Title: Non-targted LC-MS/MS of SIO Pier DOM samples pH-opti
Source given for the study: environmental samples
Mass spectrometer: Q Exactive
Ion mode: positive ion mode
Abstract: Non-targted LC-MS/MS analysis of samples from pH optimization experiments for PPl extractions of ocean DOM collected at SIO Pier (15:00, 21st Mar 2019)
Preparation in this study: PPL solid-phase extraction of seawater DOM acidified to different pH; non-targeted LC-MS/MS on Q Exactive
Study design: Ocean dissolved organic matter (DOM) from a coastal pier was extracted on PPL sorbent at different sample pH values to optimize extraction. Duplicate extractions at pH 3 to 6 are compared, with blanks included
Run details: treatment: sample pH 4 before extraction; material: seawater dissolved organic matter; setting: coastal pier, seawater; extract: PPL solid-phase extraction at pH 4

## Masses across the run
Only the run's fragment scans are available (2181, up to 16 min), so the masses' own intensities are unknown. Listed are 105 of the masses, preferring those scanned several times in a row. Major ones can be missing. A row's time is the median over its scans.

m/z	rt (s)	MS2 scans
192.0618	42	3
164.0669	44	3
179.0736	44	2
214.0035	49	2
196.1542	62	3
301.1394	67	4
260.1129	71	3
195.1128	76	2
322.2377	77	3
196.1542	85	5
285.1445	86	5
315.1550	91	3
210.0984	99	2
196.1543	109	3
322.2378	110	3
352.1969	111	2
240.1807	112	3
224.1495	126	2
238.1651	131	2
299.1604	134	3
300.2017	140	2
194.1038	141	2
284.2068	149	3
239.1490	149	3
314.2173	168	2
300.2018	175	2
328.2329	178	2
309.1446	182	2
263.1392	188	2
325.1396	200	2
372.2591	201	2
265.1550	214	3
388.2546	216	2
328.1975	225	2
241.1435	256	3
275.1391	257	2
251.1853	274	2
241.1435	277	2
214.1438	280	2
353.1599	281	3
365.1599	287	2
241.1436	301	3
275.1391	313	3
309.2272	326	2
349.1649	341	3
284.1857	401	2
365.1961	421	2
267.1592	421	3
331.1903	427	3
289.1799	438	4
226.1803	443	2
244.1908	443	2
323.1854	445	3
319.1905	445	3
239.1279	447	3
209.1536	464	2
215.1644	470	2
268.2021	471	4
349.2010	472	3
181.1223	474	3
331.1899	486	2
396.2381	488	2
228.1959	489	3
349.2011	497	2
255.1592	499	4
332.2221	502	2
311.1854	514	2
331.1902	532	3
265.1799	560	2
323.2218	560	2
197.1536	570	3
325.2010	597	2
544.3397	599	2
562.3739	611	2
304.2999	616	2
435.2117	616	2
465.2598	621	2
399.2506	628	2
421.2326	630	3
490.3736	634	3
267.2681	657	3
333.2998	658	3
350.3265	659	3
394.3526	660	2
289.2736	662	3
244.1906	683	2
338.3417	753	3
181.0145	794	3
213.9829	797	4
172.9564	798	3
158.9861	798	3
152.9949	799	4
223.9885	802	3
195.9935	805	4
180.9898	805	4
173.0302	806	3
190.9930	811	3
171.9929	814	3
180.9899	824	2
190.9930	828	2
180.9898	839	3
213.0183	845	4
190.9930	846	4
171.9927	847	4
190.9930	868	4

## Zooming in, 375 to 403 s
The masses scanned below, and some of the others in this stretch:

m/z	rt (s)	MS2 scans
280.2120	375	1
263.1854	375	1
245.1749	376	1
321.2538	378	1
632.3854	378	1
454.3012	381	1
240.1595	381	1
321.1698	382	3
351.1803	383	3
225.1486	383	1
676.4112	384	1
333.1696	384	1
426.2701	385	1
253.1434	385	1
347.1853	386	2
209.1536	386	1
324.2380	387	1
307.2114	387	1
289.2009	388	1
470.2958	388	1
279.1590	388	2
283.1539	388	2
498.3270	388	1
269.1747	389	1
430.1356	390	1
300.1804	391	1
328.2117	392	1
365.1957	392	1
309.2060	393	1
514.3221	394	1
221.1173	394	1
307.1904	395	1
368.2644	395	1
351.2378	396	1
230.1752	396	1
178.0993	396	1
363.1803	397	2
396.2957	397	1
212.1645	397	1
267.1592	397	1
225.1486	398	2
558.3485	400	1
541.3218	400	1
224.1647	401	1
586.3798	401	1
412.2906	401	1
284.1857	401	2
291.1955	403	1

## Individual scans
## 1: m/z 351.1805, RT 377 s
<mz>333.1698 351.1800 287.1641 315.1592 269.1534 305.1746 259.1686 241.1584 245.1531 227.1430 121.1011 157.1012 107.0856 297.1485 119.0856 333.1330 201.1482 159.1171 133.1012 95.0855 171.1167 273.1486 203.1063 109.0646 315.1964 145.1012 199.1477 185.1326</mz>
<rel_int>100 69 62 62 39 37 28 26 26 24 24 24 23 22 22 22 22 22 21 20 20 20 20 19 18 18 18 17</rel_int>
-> Likely formula C19H26O6 ([M+H]+, ion C19H27O6+). Confidence 0.90.
Peaks:
- m/z 95.0855 C7H11+
- m/z 107.0856 C8H11+
- m/z 109.0646 C7H9O+
- m/z 119.0856 C9H11+
- m/z 121.1011 C9H13+
- m/z 133.1012 C10H13+
- m/z 145.1012 C11H13+
- m/z 157.1012 C12H13+
- m/z 159.1171 C12H15+
- m/z 171.1167 C13H15+
- m/z 185.1326 C14H17+
- m/z 199.1477 C15H19+
- m/z 201.1482 C11H21O3+
- m/z 203.1063 C13H15O2+
- m/z 227.1430 C16H19O+
- m/z 241.1584 C17H21O+
- m/z 245.1531 C16H21O2+
- m/z 259.1686 C17H23O2+ loss of C2H4O4
- m/z 269.1534 C18H21O2+
- m/z 273.1486 C17H21O3+ loss of C2H6O3
- m/z 287.1641 C18H23O3+ loss of CH2O2 + H2O
- m/z 297.1485 C19H21O3+ loss of 3 H2O
- m/z 305.1746 C18H25O4+ loss of CH2O2
- m/z 315.1592 C19H23O4+ loss of 2 H2O
- m/z 333.1698 C19H25O5+ loss of H2O
- m/z 351.1800 C19H27O6+ precursor

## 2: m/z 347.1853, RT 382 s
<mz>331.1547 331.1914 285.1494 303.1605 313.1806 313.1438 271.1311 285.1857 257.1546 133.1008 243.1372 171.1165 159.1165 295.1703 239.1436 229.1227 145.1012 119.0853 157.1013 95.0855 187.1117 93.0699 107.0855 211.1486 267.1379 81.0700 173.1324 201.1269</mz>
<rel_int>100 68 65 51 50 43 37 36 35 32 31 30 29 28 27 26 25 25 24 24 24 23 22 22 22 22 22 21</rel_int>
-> Composition C20H27O5+; not identified further. Confidence 1.00.
Peaks:
- m/z 81.0700 C6H9+
- m/z 93.0699 C7H9+
- m/z 95.0855 C7H11+
- m/z 107.0855 C8H11+
- m/z 119.0853 C9H11+
- m/z 133.1008 C10H13+
- m/z 145.1012 C11H13+
- m/z 157.1013 C12H13+
- m/z 159.1165 C12H15+
- m/z 171.1165 C13H15+
- m/z 173.1324 C13H17+
- m/z 187.1117 C13H15O+
- m/z 201.1269 C14H17O+
- m/z 211.1486 C16H19+
- m/z 229.1227 C15H17O2+
- m/z 239.1436 C17H19O+
- m/z 243.1372 C16H19O2+
- m/z 267.1379 C18H19O2+
- m/z 285.1494 C18H21O3+ loss of C2H6O2
- m/z 285.1857 C19H25O2+ loss of CH2O3
- m/z 313.1438 C19H21O4+
- m/z 331.1547 C19H23O5+ loss of CH4

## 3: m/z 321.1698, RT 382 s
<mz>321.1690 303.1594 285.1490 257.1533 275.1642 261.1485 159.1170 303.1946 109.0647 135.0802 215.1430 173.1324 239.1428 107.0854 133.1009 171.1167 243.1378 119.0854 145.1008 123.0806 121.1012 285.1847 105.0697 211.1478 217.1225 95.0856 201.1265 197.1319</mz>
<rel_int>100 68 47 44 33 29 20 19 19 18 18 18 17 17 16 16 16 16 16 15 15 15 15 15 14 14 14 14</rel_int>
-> Likely formula C18H24O5 ([M+H]+, ion C18H25O5+). Confidence 0.89.
Peaks:
- m/z 95.0856 C7H11+
- m/z 105.0697 C8H9+
- m/z 107.0854 C8H11+
- m/z 109.0647 C7H9O+
- m/z 119.0854 C9H11+
- m/z 121.1012 C9H13+
- m/z 123.0806 C8H11O+
- m/z 133.1009 C10H13+
- m/z 135.0802 C9H11O+
- m/z 145.1008 C11H13+
- m/z 159.1170 C12H15+
- m/z 171.1167 C13H15+
- m/z 173.1324 C13H17+
- m/z 197.1319 C15H17+
- m/z 201.1265 C14H17O+
- m/z 211.1478 C16H19+
- m/z 215.1430 C15H19O+
- m/z 217.1225 C14H17O2+
- m/z 239.1428 C17H19O+
- m/z 243.1378 C16H19O2+ loss of C2H6O3
- m/z 257.1533 C17H21O2+ loss of CH2O2 + H2O
- m/z 261.1485 C16H21O3+ loss of C2H4O2
- m/z 275.1642 C17H23O3+ loss of CH2O2
- m/z 285.1490 C18H21O3+ loss of 2 H2O
- m/z 303.1594 C18H23O4+ loss of H2O
- m/z 321.1690 C18H25O5+ precursor

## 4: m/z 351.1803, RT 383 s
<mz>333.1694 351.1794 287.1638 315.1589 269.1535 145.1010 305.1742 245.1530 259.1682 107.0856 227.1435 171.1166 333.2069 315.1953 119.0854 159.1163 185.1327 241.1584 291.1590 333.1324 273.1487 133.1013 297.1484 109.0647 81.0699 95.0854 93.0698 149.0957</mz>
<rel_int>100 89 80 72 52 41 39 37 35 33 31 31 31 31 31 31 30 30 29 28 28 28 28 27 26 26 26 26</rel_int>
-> Likely formula C19H26O6 ([M+H]+, ion C19H27O6+). Confidence 0.90.
Peaks:
- m/z 81.0699 C6H9+
- m/z 93.0698 C7H9+
- m/z 95.0854 C7H11+
- m/z 107.0856 C8H11+
- m/z 109.0647 C7H9O+
- m/z 119.0854 C9H11+
- m/z 133.1013 C10H13+
- m/z 145.1010 C11H13+
- m/z 149.0957 C10H13O+
- m/z 159.1163 C12H15+
- m/z 171.1166 C13H15+
- m/z 185.1327 C14H17+
- m/z 227.1435 C16H19O+
- m/z 241.1584 C17H21O+
- m/z 245.1530 C16H21O2+
- m/z 259.1682 C17H23O2+ loss of C2H4O4
- m/z 269.1535 C18H21O2+
- m/z 273.1487 C17H21O3+ loss of C2H6O3
- m/z 287.1638 C18H23O3+ loss of CH2O2 + H2O
- m/z 291.1590 C17H23O4+ loss of C2H4O2
- m/z 297.1484 C19H21O3+ loss of 3 H2O
- m/z 305.1742 C18H25O4+ loss of CH2O2
- m/z 315.1589 C19H23O4+ loss of 2 H2O
- m/z 333.1694 C19H25O5+ loss of H2O
- m/z 351.1794 C19H27O6+ precursor

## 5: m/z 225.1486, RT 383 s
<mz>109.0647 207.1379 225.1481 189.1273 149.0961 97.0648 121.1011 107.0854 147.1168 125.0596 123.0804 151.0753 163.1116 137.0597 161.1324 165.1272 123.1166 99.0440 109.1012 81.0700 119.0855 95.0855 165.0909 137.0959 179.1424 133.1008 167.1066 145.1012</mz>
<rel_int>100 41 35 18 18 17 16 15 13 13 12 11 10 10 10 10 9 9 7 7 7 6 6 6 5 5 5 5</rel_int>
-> Likely formula C13H20O3 ([M+H]+, ion C13H21O3+). Confidence 0.79.
Peaks:
- m/z 81.0700 C6H9+
- m/z 95.0855 C7H11+
- m/z 97.0648 C6H9O+
- m/z 99.0440 C5H7O2+
- m/z 107.0854 C8H11+
- m/z 109.0647 C7H9O+
- m/z 109.1012 C8H13+
- m/z 119.0855 C9H11+
- m/z 121.1011 C9H13+
- m/z 123.0804 C8H11O+
- m/z 123.1166 C9H15+
- m/z 125.0596 C7H9O2+
- m/z 133.1008 C10H13+ loss of C3H8O3
- m/z 137.0597 C8H9O2+ loss of C5H12O
- m/z 137.0959 C9H13O+ loss of C4H8O2
- m/z 145.1012 C11H13+
- m/z 147.1168 C11H15+ loss of C2H6O3
- m/z 149.0961 C10H13O+ loss of C3H8O2
- m/z 151.0753 C9H11O2+ loss of C4H10O
- m/z 161.1324 C12H17+ loss of CH2O2 + H2O
- m/z 163.1116 C11H15O+ loss of C2H6O2
- m/z 165.0909 C10H13O2+ loss of C3H8O
- m/z 165.1272 C11H17O+ loss of C2H4O2
- m/z 167.1066 C10H15O2+ loss of C3H6O
- m/z 179.1424 C12H19O+ loss of CH2O2
- m/z 189.1273 C13H17O+ loss of 2 H2O
- m/z 207.1379 C13H19O2+ loss of H2O
- m/z 225.1481 C13H21O3+ precursor

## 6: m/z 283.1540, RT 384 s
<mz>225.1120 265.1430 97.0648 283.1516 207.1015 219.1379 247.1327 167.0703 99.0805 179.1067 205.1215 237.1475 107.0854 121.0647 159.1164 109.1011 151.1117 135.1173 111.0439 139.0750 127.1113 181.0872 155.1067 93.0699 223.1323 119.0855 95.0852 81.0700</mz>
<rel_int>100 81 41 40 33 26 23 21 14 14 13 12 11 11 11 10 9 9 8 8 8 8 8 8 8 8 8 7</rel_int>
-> Likely formula C15H22O5 ([M+H]+, ion C15H23O5+). Confidence 0.95.
Peaks:
- m/z 81.0700 C6H9+
- m/z 93.0699 C7H9+
- m/z 95.0852 C7H11+
- m/z 97.0648 C6H9O+
- m/z 99.0805 C6H11O+
- m/z 107.0854 C8H11+
- m/z 109.1011 C8H13+
- m/z 111.0439 C6H7O2+
- m/z 119.0855 C9H11+
- m/z 121.0647 C8H9O+
- m/z 127.1113 C8H15O+
- m/z 135.1173 C10H15+
- m/z 139.0750 C8H11O2+
- m/z 151.1117 C10H15O+
- m/z 155.1067 C9H15O2+
- m/z 159.1164 C12H15+
- m/z 167.0703 C9H11O3+
- m/z 179.1067 C11H15O2+
- m/z 205.1215 C13H17O2+ loss of C2H6O3
- m/z 207.1015 C12H15O3+ loss of C3H8O2
- m/z 219.1379 C14H19O2+ loss of CH2O2 + H2O
- m/z 223.1323 C13H19O3+ loss of C2H4O2
- m/z 225.1120 C12H17O4+ loss of C3H6O
- m/z 237.1475 C14H21O3+ loss of CH2O2
- m/z 247.1327 C15H19O3+ loss of 2 H2O
- m/z 265.1430 C15H21O4+ loss of H2O
- m/z 283.1516 C15H23O5+ precursor

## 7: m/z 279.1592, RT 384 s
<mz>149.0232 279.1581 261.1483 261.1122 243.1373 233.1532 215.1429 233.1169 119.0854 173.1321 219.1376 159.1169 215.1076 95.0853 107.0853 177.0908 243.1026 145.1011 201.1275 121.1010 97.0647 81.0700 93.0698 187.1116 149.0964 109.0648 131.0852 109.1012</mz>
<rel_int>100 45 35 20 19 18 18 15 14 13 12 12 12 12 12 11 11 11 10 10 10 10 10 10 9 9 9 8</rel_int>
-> Composition C16H23O4+; not identified further. Confidence 1.00.
Peaks:
- m/z 81.0700 C6H9+
- m/z 93.0698 C7H9+
- m/z 95.0853 C7H11+
- m/z 97.0647 C6H9O+
- m/z 107.0853 C8H11+
- m/z 109.0648 C7H9O+
- m/z 109.1012 C8H13+
- m/z 119.0854 C9H11+
- m/z 121.1010 C9H13+
- m/z 131.0852 C10H11+
- m/z 145.1011 C11H13+
- m/z 149.0232 C8H5O3+
- m/z 149.0964 C10H13O+
- m/z 159.1169 C12H15+
- m/z 173.1321 C13H17+
- m/z 177.0908 C11H13O2+
- m/z 187.1116 C13H15O+ loss of C3H8O3
- m/z 201.1275 C14H17O+ loss of C2H6O3
- m/z 215.1429 C15H19O+ loss of CH2O2 + H2O
- m/z 219.1376 C14H19O2+ loss of C2H4O2
- m/z 233.1169 C14H17O3+ loss of C2H6O
- m/z 233.1532 C15H21O2+ loss of CH2O2
- m/z 243.1373 C16H19O2+ loss of 2 H2O
- m/z 261.1483 C16H21O3+ loss of H2O
- m/z 279.1581 C16H23O4+ precursor

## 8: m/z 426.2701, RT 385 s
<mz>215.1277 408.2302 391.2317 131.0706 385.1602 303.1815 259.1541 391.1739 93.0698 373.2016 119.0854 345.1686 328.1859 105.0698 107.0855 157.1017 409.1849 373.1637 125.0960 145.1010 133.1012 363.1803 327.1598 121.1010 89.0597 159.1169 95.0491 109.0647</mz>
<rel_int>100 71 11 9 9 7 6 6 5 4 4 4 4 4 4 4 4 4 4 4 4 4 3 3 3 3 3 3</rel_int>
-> Best ion formula, uncertain: C19H40NO9+. This spectrum alone may not be enough to confirm it. Confidence 0.56.
Peaks:
- m/z 93.0698 C7H9+
- m/z 105.0698 C8H9+
- m/z 107.0855 C8H11+
- m/z 119.0854 C9H11+
- m/z 125.0960 C8H13O+
- m/z 131.0706 C6H11O3+
- m/z 157.1017 C12H13+
- m/z 215.1277 C11H19O4+
- m/z 391.2317 C19H35O8+ loss of H2O + NH3

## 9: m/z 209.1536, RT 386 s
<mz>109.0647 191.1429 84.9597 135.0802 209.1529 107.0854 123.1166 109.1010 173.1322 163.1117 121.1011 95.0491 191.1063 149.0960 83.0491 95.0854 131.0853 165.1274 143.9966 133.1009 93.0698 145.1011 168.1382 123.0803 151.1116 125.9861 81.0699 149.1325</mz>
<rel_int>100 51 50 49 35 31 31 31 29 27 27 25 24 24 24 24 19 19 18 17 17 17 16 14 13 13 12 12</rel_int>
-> Likely formula C13H20O2 ([M+H]+, ion C13H21O2+). Confidence 0.80.
Peaks:
- m/z 81.0699 C6H9+
- m/z 83.0491 C5H7O+
- m/z 93.0698 C7H9+
- m/z 95.0491 C6H7O+
- m/z 95.0854 C7H11+
- m/z 107.0854 C8H11+
- m/z 109.0647 C7H9O+
- m/z 109.1010 C8H13+
- m/z 121.1011 C9H13+ loss of C4H8O2
- m/z 123.0803 C8H11O+ loss of C5H10O
- m/z 123.1166 C9H15+ loss of C4H6O2
- m/z 131.0853 C10H11+
- m/z 133.1009 C10H13+ loss of C3H8O2
- m/z 135.0802 C9H11O+ loss of C4H10O
- m/z 145.1011 C11H13+
- m/z 149.0960 C10H13O+ loss of C3H8O
- m/z 149.1325 C11H17+ loss of C2H4O2
- m/z 151.1116 C10H15O+ loss of C3H6O
- m/z 163.1117 C11H15O+ loss of C2H6O
- m/z 165.1274 C11H17O+ loss of C2H4O
- m/z 173.1322 C13H17+ loss of 2 H2O
- m/z 191.1429 C13H19O+ loss of H2O
- m/z 209.1529 C13H21O2+ precursor

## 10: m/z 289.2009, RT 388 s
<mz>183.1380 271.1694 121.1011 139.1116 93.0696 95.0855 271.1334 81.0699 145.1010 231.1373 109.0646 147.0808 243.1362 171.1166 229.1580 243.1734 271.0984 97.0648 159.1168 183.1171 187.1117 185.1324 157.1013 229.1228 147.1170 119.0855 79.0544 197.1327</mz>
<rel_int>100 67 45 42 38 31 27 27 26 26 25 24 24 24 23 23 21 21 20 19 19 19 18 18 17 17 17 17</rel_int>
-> Best ion formula, uncertain: C15H29O5+. Confidence 0.75.
Peaks:
- m/z 79.0544 C6H7+
- m/z 81.0699 C6H9+
- m/z 93.0696 C7H9+
- m/z 95.0855 C7H11+
- m/z 97.0648 C6H9O+
- m/z 109.0646 C7H9O+
- m/z 119.0855 C9H11+
- m/z 121.1011 C9H13+
- m/z 139.1116 C9H15O+
- m/z 145.1010 C11H13+
- m/z 147.0808 C10H11O+
- m/z 147.1170 C11H15+
- m/z 157.1013 C12H13+
- m/z 159.1168 C12H15+
- m/z 171.1166 C13H15+
- m/z 183.1380 C11H19O2+
- m/z 185.1324 C14H17+
- m/z 187.1117 C13H15O+
Structure candidates for C15H28O5 [M+H]+, most likely first:
- 0.12 C=CCCCCCCC(=O)OCCOCCOCCO (in silico)
- 0.88 something else

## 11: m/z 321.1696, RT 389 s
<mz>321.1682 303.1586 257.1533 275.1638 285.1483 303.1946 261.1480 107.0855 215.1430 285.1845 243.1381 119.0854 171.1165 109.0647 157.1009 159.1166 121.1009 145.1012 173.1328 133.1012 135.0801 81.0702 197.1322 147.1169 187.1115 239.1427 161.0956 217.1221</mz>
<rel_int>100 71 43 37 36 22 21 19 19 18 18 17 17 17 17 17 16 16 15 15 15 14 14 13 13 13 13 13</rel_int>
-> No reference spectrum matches. No confident formula. Precursor loses H2O to 303.1586, 2 H2O to 285.1483, CH2O2 to 275.1638, CH2O2 + H2O to 257.1533. Small ions: 173.1328 C13H17+, 171.1165 C13H15+, 161.0956 C11H13O+, 159.1166 C12H15+, 157.1009 C12H13+, 147.1169 C11H15+, 145.1012 C11H13+, 135.0801 C9H11O+, 133.1012 C10H13+, 121.1009 C9H13+, 119.0854 C9H11+, 109.0647 C7H9O+, 107.0855 C8H11+, 81.0702 C6H9+.

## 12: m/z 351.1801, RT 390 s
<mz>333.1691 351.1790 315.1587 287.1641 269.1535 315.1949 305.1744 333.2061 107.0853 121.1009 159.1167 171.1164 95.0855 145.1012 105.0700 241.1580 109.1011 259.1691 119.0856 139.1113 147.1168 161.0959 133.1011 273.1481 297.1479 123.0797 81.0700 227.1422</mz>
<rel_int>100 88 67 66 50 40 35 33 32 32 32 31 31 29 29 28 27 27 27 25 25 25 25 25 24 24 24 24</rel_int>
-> Likely formula C19H26O6 ([M+H]+, ion C19H27O6+). Confidence 0.89.
Peaks:
- m/z 81.0700 C6H9+
- m/z 95.0855 C7H11+
- m/z 105.0700 C8H9+
- m/z 107.0853 C8H11+
- m/z 109.1011 C8H13+
- m/z 119.0856 C9H11+
- m/z 121.1009 C9H13+
- m/z 123.0797 C8H11O+
- m/z 133.1011 C10H13+
- m/z 139.1113 C9H15O+
- m/z 145.1012 C11H13+
- m/z 147.1168 C11H15+
- m/z 159.1167 C12H15+
- m/z 161.0959 C11H13O+
- m/z 171.1164 C13H15+
- m/z 227.1422 C16H19O+
- m/z 241.1580 C17H21O+
- m/z 259.1691 C17H23O2+ loss of C2H4O4
- m/z 269.1535 C18H21O2+
- m/z 273.1481 C17H21O3+ loss of C2H6O3
- m/z 287.1641 C18H23O3+ loss of CH2O2 + H2O
- m/z 297.1479 C19H21O3+ loss of 3 H2O
- m/z 305.1744 C18H25O4+ loss of CH2O2
- m/z 315.1587 C19H23O4+ loss of 2 H2O
- m/z 333.1691 C19H25O5+ loss of H2O
- m/z 351.1790 C19H27O6+ precursor

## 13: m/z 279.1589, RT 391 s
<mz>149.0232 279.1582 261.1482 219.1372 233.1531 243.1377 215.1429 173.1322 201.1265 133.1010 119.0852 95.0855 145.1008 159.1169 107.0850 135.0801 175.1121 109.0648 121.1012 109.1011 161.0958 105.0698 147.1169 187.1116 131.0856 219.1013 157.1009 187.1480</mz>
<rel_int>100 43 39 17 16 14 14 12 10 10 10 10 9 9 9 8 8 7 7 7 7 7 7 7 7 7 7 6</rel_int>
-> Composition C16H23O4+; not identified further. Confidence 1.00.
Peaks:
- m/z 95.0855 C7H11+
- m/z 105.0698 C8H9+
- m/z 107.0850 C8H11+
- m/z 109.0648 C7H9O+
- m/z 109.1011 C8H13+
- m/z 119.0852 C9H11+
- m/z 121.1012 C9H13+
- m/z 131.0856 C10H11+
- m/z 133.1010 C10H13+
- m/z 135.0801 C9H11O+
- m/z 145.1008 C11H13+
- m/z 147.1169 C11H15+
- m/z 149.0232 C8H5O3+
- m/z 157.1009 C12H13+
- m/z 159.1169 C12H15+
- m/z 161.0958 C11H13O+
- m/z 173.1322 C13H17+
- m/z 175.1121 C12H15O+
- m/z 187.1116 C13H15O+ loss of C3H8O3
- m/z 187.1480 C14H19+ loss of C2H4O4
- m/z 201.1265 C14H17O+ loss of C2H6O3
- m/z 215.1429 C15H19O+ loss of CH2O2 + H2O
- m/z 219.1013 C13H15O3+ loss of C3H8O
- m/z 219.1372 C14H19O2+ loss of C2H4O2
- m/z 233.1531 C15H21O2+ loss of CH2O2
- m/z 243.1377 C16H19O2+ loss of 2 H2O
- m/z 261.1482 C16H21O3+ loss of H2O
- m/z 279.1582 C16H23O4+ precursor

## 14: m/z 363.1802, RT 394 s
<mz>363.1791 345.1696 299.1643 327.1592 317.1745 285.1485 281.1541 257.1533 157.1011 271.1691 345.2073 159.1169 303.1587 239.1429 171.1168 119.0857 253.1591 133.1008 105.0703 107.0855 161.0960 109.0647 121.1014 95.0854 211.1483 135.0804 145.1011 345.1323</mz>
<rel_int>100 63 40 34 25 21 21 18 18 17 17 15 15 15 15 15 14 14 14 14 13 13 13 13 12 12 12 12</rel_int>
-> Likely formula C20H26O6 ([M+H]+, ion C20H27O6+). Confidence 0.92.
Peaks:
- m/z 95.0854 C7H11+
- m/z 105.0703 C8H9+
- m/z 107.0855 C8H11+
- m/z 109.0647 C7H9O+
- m/z 119.0857 C9H11+
- m/z 121.1014 C9H13+
- m/z 133.1008 C10H13+
- m/z 135.0804 C9H11O+
- m/z 145.1011 C11H13+
- m/z 157.1011 C12H13+
- m/z 159.1169 C12H15+
- m/z 161.0960 C11H13O+
- m/z 171.1168 C13H15+
- m/z 211.1483 C16H19+
- m/z 239.1429 C17H19O+
- m/z 253.1591 C18H21O+
- m/z 257.1533 C17H21O2+
- m/z 271.1691 C18H23O2+ loss of C2H4O4
- m/z 281.1541 C19H21O2+
- m/z 285.1485 C18H21O3+ loss of C2H6O3
- m/z 299.1643 C19H23O3+ loss of CH2O2 + H2O
- m/z 303.1587 C18H23O4+ loss of C2H4O2
- m/z 317.1745 C19H25O4+ loss of CH2O2
- m/z 327.1592 C20H23O4+ loss of 2 H2O
- m/z 345.1696 C20H25O5+ loss of H2O
- m/z 363.1791 C20H27O6+ precursor

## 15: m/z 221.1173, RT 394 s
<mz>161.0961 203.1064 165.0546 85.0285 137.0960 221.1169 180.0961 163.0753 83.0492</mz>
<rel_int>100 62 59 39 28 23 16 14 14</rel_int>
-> Composition C13H17O3+; not identified further. Confidence 1.00.
Peaks:
- m/z 83.0492 C5H7O+
- m/z 85.0285 C4H5O2+
- m/z 137.0960 C9H13O+ loss of C4H4O2
- m/z 161.0961 C11H13O+ loss of C2H4O2
- m/z 163.0753 C10H11O2+ loss of C3H6O
- m/z 165.0546 C9H9O3+ loss of C4H8
- m/z 203.1064 C13H15O2+ loss of H2O
- m/z 221.1169 C13H17O3+ precursor

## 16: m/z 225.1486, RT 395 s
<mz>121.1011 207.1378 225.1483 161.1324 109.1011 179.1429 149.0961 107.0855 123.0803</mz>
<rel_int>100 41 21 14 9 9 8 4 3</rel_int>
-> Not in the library, but it fragments like 2-Methyl-3-methoxy-4-phenylbutyric acid (COC(Cc1ccccc1)C(C)C(=O)O) offset by +16.0313 = +CH4. 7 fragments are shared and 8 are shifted. Likely C13H20O3, observed as [M+H]+. The formula is firmer than the structure.
Peaks:
- m/z 107.0855 C8H11+
- m/z 109.1011 C8H13+
- m/z 121.1011 C9H13+
- m/z 123.0803 C8H11O+
- m/z 149.0961 C10H13O+ loss of C3H8O2
- m/z 161.1324 C12H17+ loss of CH2O2 + H2O
- m/z 179.1429 C12H19O+ loss of CH2O2
- m/z 207.1378 C13H19O2+ loss of H2O
- m/z 225.1483 C13H21O3+ precursor

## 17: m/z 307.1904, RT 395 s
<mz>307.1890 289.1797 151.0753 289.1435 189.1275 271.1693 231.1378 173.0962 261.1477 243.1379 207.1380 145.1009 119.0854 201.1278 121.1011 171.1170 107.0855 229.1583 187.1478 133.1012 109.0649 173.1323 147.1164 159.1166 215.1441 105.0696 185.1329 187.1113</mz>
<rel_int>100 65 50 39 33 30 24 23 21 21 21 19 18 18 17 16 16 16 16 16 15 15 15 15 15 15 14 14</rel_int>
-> Composition C18H27O4+; not identified further. Confidence 1.00.
Peaks:
- m/z 105.0696 C8H9+
- m/z 107.0855 C8H11+
- m/z 109.0649 C7H9O+
- m/z 119.0854 C9H11+
- m/z 121.1011 C9H13+
- m/z 133.1012 C10H13+
- m/z 145.1009 C11H13+
- m/z 147.1164 C11H15+
- m/z 151.0753 C9H11O2+
- m/z 159.1166 C12H15+
- m/z 171.1170 C13H15+
- m/z 173.0962 C12H13O+
- m/z 173.1323 C13H17+
- m/z 185.1329 C14H17+
- m/z 187.1113 C13H15O+
- m/z 187.1478 C14H19+
- m/z 189.1275 C13H17O+
- m/z 201.1278 C14H17O+
- m/z 207.1380 C13H19O2+
- m/z 229.1583 C16H21O+ loss of C2H6O3
- m/z 231.1378 C15H19O2+ loss of C3H8O2
- m/z 243.1379 C16H19O2+
- m/z 261.1477 C16H21O3+ loss of C2H6O
- m/z 271.1693 C18H23O2+ loss of 2 H2O
- m/z 289.1797 C18H25O3+ loss of H2O
- m/z 307.1890 C18H27O4+ precursor

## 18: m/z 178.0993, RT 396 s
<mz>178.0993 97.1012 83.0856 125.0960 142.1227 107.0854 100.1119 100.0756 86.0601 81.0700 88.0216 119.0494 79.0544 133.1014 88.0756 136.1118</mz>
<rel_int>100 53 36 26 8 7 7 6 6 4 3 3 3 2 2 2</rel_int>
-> [M+H]+ of C8H16ClNO; best candidate, uncertain: 8-chlorooctanamide, NC(=O)CCCCCCCCl. Confidence 0.64. Likely class: Fatty Acyls.
Peaks:
- m/z 79.0544 C6H7+
- m/z 81.0700 C6H9+
- m/z 83.0856 C6H11+ loss of C2H6ClNO
- m/z 86.0601 C4H8NO+ loss of C4H9Cl
- m/z 97.1012 C7H13+ loss of CH4ClNO
- m/z 100.0756 C5H10NO+ loss of C3H7Cl
- m/z 100.1119 C6H14N+ loss of C2H3ClO
- m/z 142.1227 C8H16NO+ loss of HCl
- m/z 178.0993 C8H17ClNO+ precursor
Structure candidates for C8H16ClNO [M+H]+, most likely first:
- 0.64 8-chlorooctanamide, NC(=O)CCCCCCCCl
- 0.36 something else

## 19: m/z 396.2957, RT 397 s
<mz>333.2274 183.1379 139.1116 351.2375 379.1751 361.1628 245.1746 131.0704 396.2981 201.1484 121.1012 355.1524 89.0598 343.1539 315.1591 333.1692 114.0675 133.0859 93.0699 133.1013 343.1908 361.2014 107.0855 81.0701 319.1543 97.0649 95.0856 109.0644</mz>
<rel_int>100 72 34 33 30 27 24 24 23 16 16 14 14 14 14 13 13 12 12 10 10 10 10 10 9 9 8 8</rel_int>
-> Likely formula C19H38O7 ([M+NH4]+, ion C19H42NO7+). Confidence 0.85.
Peaks:
- m/z 81.0701 C6H9+
- m/z 89.0598 C4H9O2+
- m/z 93.0699 C7H9+
- m/z 95.0856 C7H11+
- m/z 97.0649 C6H9O+
- m/z 107.0855 C8H11+
- m/z 109.0644 C7H9O+
- m/z 121.1012 C9H13+
- m/z 131.0704 C6H11O3+
- m/z 133.0859 C6H13O3+
- m/z 133.1013 C10H13+
- m/z 139.1116 C9H15O+
- m/z 183.1379 C11H19O2+
- m/z 201.1484 C11H21O3+
- m/z 333.2274 C17H33O6+
- m/z 351.2375 C17H35O7+ loss of C2H7N
- m/z 396.2981 C19H42NO7+ precursor

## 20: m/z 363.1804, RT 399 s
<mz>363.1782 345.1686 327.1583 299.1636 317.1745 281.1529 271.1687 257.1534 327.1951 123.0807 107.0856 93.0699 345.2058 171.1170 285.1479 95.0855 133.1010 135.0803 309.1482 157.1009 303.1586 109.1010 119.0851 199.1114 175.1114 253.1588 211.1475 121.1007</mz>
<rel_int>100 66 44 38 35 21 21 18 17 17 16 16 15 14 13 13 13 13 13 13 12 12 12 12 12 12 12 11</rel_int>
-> Likely formula C20H26O6 ([M+H]+, ion C20H27O6+). Confidence 0.89.
Peaks:
- m/z 93.0699 C7H9+
- m/z 95.0855 C7H11+
- m/z 107.0856 C8H11+
- m/z 109.1010 C8H13+
- m/z 119.0851 C9H11+
- m/z 121.1007 C9H13+
- m/z 123.0807 C8H11O+
- m/z 133.1010 C10H13+
- m/z 135.0803 C9H11O+
- m/z 157.1009 C12H13+
- m/z 171.1170 C13H15+
- m/z 175.1114 C12H15O+
- m/z 199.1114 C14H15O+
- m/z 211.1475 C16H19+
- m/z 253.1588 C18H21O+
- m/z 257.1534 C17H21O2+
- m/z 271.1687 C18H23O2+ loss of C2H4O4
- m/z 281.1529 C19H21O2+
- m/z 285.1479 C18H21O3+ loss of C2H6O3
- m/z 299.1636 C19H23O3+ loss of CH2O2 + H2O
- m/z 303.1586 C18H23O4+ loss of C2H4O2
- m/z 309.1482 C20H21O3+ loss of 3 H2O
- m/z 317.1745 C19H25O4+ loss of CH2O2
- m/z 327.1583 C20H23O4+ loss of 2 H2O
- m/z 345.1686 C20H25O5+ loss of H2O
- m/z 363.1782 C20H27O6+ precursor

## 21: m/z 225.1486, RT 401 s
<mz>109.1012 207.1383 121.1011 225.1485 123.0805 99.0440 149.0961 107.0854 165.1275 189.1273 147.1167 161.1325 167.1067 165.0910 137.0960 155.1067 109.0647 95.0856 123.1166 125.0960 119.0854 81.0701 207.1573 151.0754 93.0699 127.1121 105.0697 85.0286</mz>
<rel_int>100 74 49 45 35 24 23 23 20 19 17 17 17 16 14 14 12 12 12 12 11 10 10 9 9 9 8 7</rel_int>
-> Likely formula C13H20O3 ([M+H]+, ion C13H21O3+). Confidence 0.87.
Peaks:
- m/z 81.0701 C6H9+
- m/z 85.0286 C4H5O2+
- m/z 93.0699 C7H9+
- m/z 95.0856 C7H11+
- m/z 99.0440 C5H7O2+
- m/z 105.0697 C8H9+
- m/z 107.0854 C8H11+
- m/z 109.0647 C7H9O+
- m/z 109.1012 C8H13+
- m/z 119.0854 C9H11+
- m/z 121.1011 C9H13+
- m/z 123.0805 C8H11O+
- m/z 123.1166 C9H15+
- m/z 125.0960 C8H13O+
- m/z 127.1121 C8H15O+ loss of C5H6O2
- m/z 137.0960 C9H13O+ loss of C4H8O2
- m/z 147.1167 C11H15+ loss of C2H6O3
- m/z 149.0961 C10H13O+ loss of C3H8O2
- m/z 151.0754 C9H11O2+ loss of C4H10O
- m/z 155.1067 C9H15O2+ loss of C4H6O
- m/z 161.1325 C12H17+ loss of CH2O2 + H2O
- m/z 165.0910 C10H13O2+ loss of C3H8O
- m/z 165.1275 C11H17O+ loss of C2H4O2
- m/z 167.1067 C10H15O2+ loss of C3H6O
- m/z 189.1273 C13H17O+ loss of 2 H2O
- m/z 207.1383 C13H19O2+ loss of H2O
- m/z 225.1485 C13H21O3+ precursor

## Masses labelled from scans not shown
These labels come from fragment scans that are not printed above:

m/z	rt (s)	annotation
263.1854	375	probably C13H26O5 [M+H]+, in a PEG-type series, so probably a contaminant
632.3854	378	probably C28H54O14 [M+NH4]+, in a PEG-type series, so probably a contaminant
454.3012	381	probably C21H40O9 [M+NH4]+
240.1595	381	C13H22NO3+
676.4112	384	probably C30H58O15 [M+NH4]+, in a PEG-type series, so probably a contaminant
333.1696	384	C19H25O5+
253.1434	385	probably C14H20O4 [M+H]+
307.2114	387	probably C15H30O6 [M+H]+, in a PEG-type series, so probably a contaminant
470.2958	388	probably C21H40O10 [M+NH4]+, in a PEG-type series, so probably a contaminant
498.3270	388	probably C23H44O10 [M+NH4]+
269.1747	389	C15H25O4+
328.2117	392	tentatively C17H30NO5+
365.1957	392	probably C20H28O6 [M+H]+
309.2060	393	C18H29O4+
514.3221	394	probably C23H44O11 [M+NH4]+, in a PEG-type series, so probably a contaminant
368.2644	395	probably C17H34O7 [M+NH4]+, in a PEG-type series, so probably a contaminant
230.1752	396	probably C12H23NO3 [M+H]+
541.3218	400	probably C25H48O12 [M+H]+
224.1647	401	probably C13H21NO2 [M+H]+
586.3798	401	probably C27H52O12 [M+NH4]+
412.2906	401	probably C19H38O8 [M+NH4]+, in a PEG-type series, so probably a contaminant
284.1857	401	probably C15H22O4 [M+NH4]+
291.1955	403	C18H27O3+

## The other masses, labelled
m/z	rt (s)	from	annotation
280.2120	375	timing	probably [M+NH4]+ of the molecule that gives 263.1854 (C13H26O5), in a PEG-type series, so probably a contaminant
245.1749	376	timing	probably [M+H-H2O]+ of the molecule that gives 263.1854 (C13H26O5), in a PEG-type series, so probably a contaminant
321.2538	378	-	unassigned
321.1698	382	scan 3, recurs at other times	probably C18H24O5 [M+H]+ (perhaps background, or a peak's tail)
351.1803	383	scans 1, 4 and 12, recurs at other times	probably C19H26O6 [M+H]+ (perhaps background, or a peak's tail)
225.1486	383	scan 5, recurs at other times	probably C13H20O3 [M+H]+ (perhaps background, or a peak's tail)
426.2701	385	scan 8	tentatively C19H40NO9+, in a PEG-type series, so probably a contaminant
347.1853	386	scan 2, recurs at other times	C20H27O5+ (perhaps background, or a peak's tail)
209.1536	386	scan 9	probably C13H20O2 [M+H]+
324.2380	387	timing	probably [M+NH4]+ of the molecule that gives 307.2114 (C15H30O6), in a PEG-type series, so probably a contaminant
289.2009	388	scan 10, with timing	probably [M+H-H2O]+ of the molecule that gives 307.2114 (C15H30O6), in a PEG-type series, so probably a contaminant
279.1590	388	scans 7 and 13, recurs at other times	C16H23O4+ (perhaps background, or a peak's tail)
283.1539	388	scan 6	probably C15H22O5 [M+H]+
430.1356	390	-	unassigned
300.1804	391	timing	probably [M+NH4]+ of the molecule that gives 283.1539 (C15H22O5)
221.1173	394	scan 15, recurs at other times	C13H17O3+ (perhaps background, or a peak's tail)
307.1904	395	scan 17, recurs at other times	C18H27O4+ (perhaps background, or a peak's tail)
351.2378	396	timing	probably [M+H]+ of the molecule that gives 368.2644 (C17H34O7), in a PEG-type series, so probably a contaminant
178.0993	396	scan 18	tentatively 8-chlorooctanamide, C8H16ClNO [M+H]+
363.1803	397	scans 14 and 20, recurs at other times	probably C20H26O6 [M+H]+ (perhaps background, or a peak's tail)
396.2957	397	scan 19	probably C19H38O7 [M+NH4]+
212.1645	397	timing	probably [M+H-H2O]+ of the molecule that gives 230.1752 (C12H23NO3)
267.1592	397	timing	probably [M+H]+ of the molecule that gives 284.1857 (C15H22O4)
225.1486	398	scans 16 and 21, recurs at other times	probably C13H20O3 [M+H]+ (perhaps background, or a peak's tail)
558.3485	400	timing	probably [M+NH4]+ of the molecule that gives 541.3218 (C25H48O12)

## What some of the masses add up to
- At 375 s, 3 masses probably come from one molecule, C13H26O5, in a PEG-type series, so probably a contaminant: 263.1854 [M+H]+, 280.2120 [M+NH4]+ and 245.1749 [M+H-H2O]+.
- At 387 s, 3 masses probably come from one molecule, C15H30O6, in a PEG-type series, so probably a contaminant: 307.2114 [M+H]+, 324.2380 [M+NH4]+ and 289.2009 [M+H-H2O]+.
- At 388 s, 2 masses probably come from one molecule, C15H22O5: 283.1539 [M+H]+ and 300.1804 [M+NH4]+.
- At 395 s, 2 masses probably come from one molecule, C17H34O7, in a PEG-type series, so probably a contaminant: 368.2644 [M+NH4]+ and 351.2378 [M+H]+.
- At 396 s, 2 masses probably come from one molecule, C12H23NO3: 230.1752 [M+H]+ and 212.1645 [M+H-H2O]+.
- At 400 s, 2 masses probably come from one molecule, C25H48O12: 541.3218 [M+H]+ and 558.3485 [M+NH4]+.
- At 401 s, 2 masses probably come from one molecule, C15H22O4: 284.1857 [M+NH4]+ and 267.1592 [M+H]+.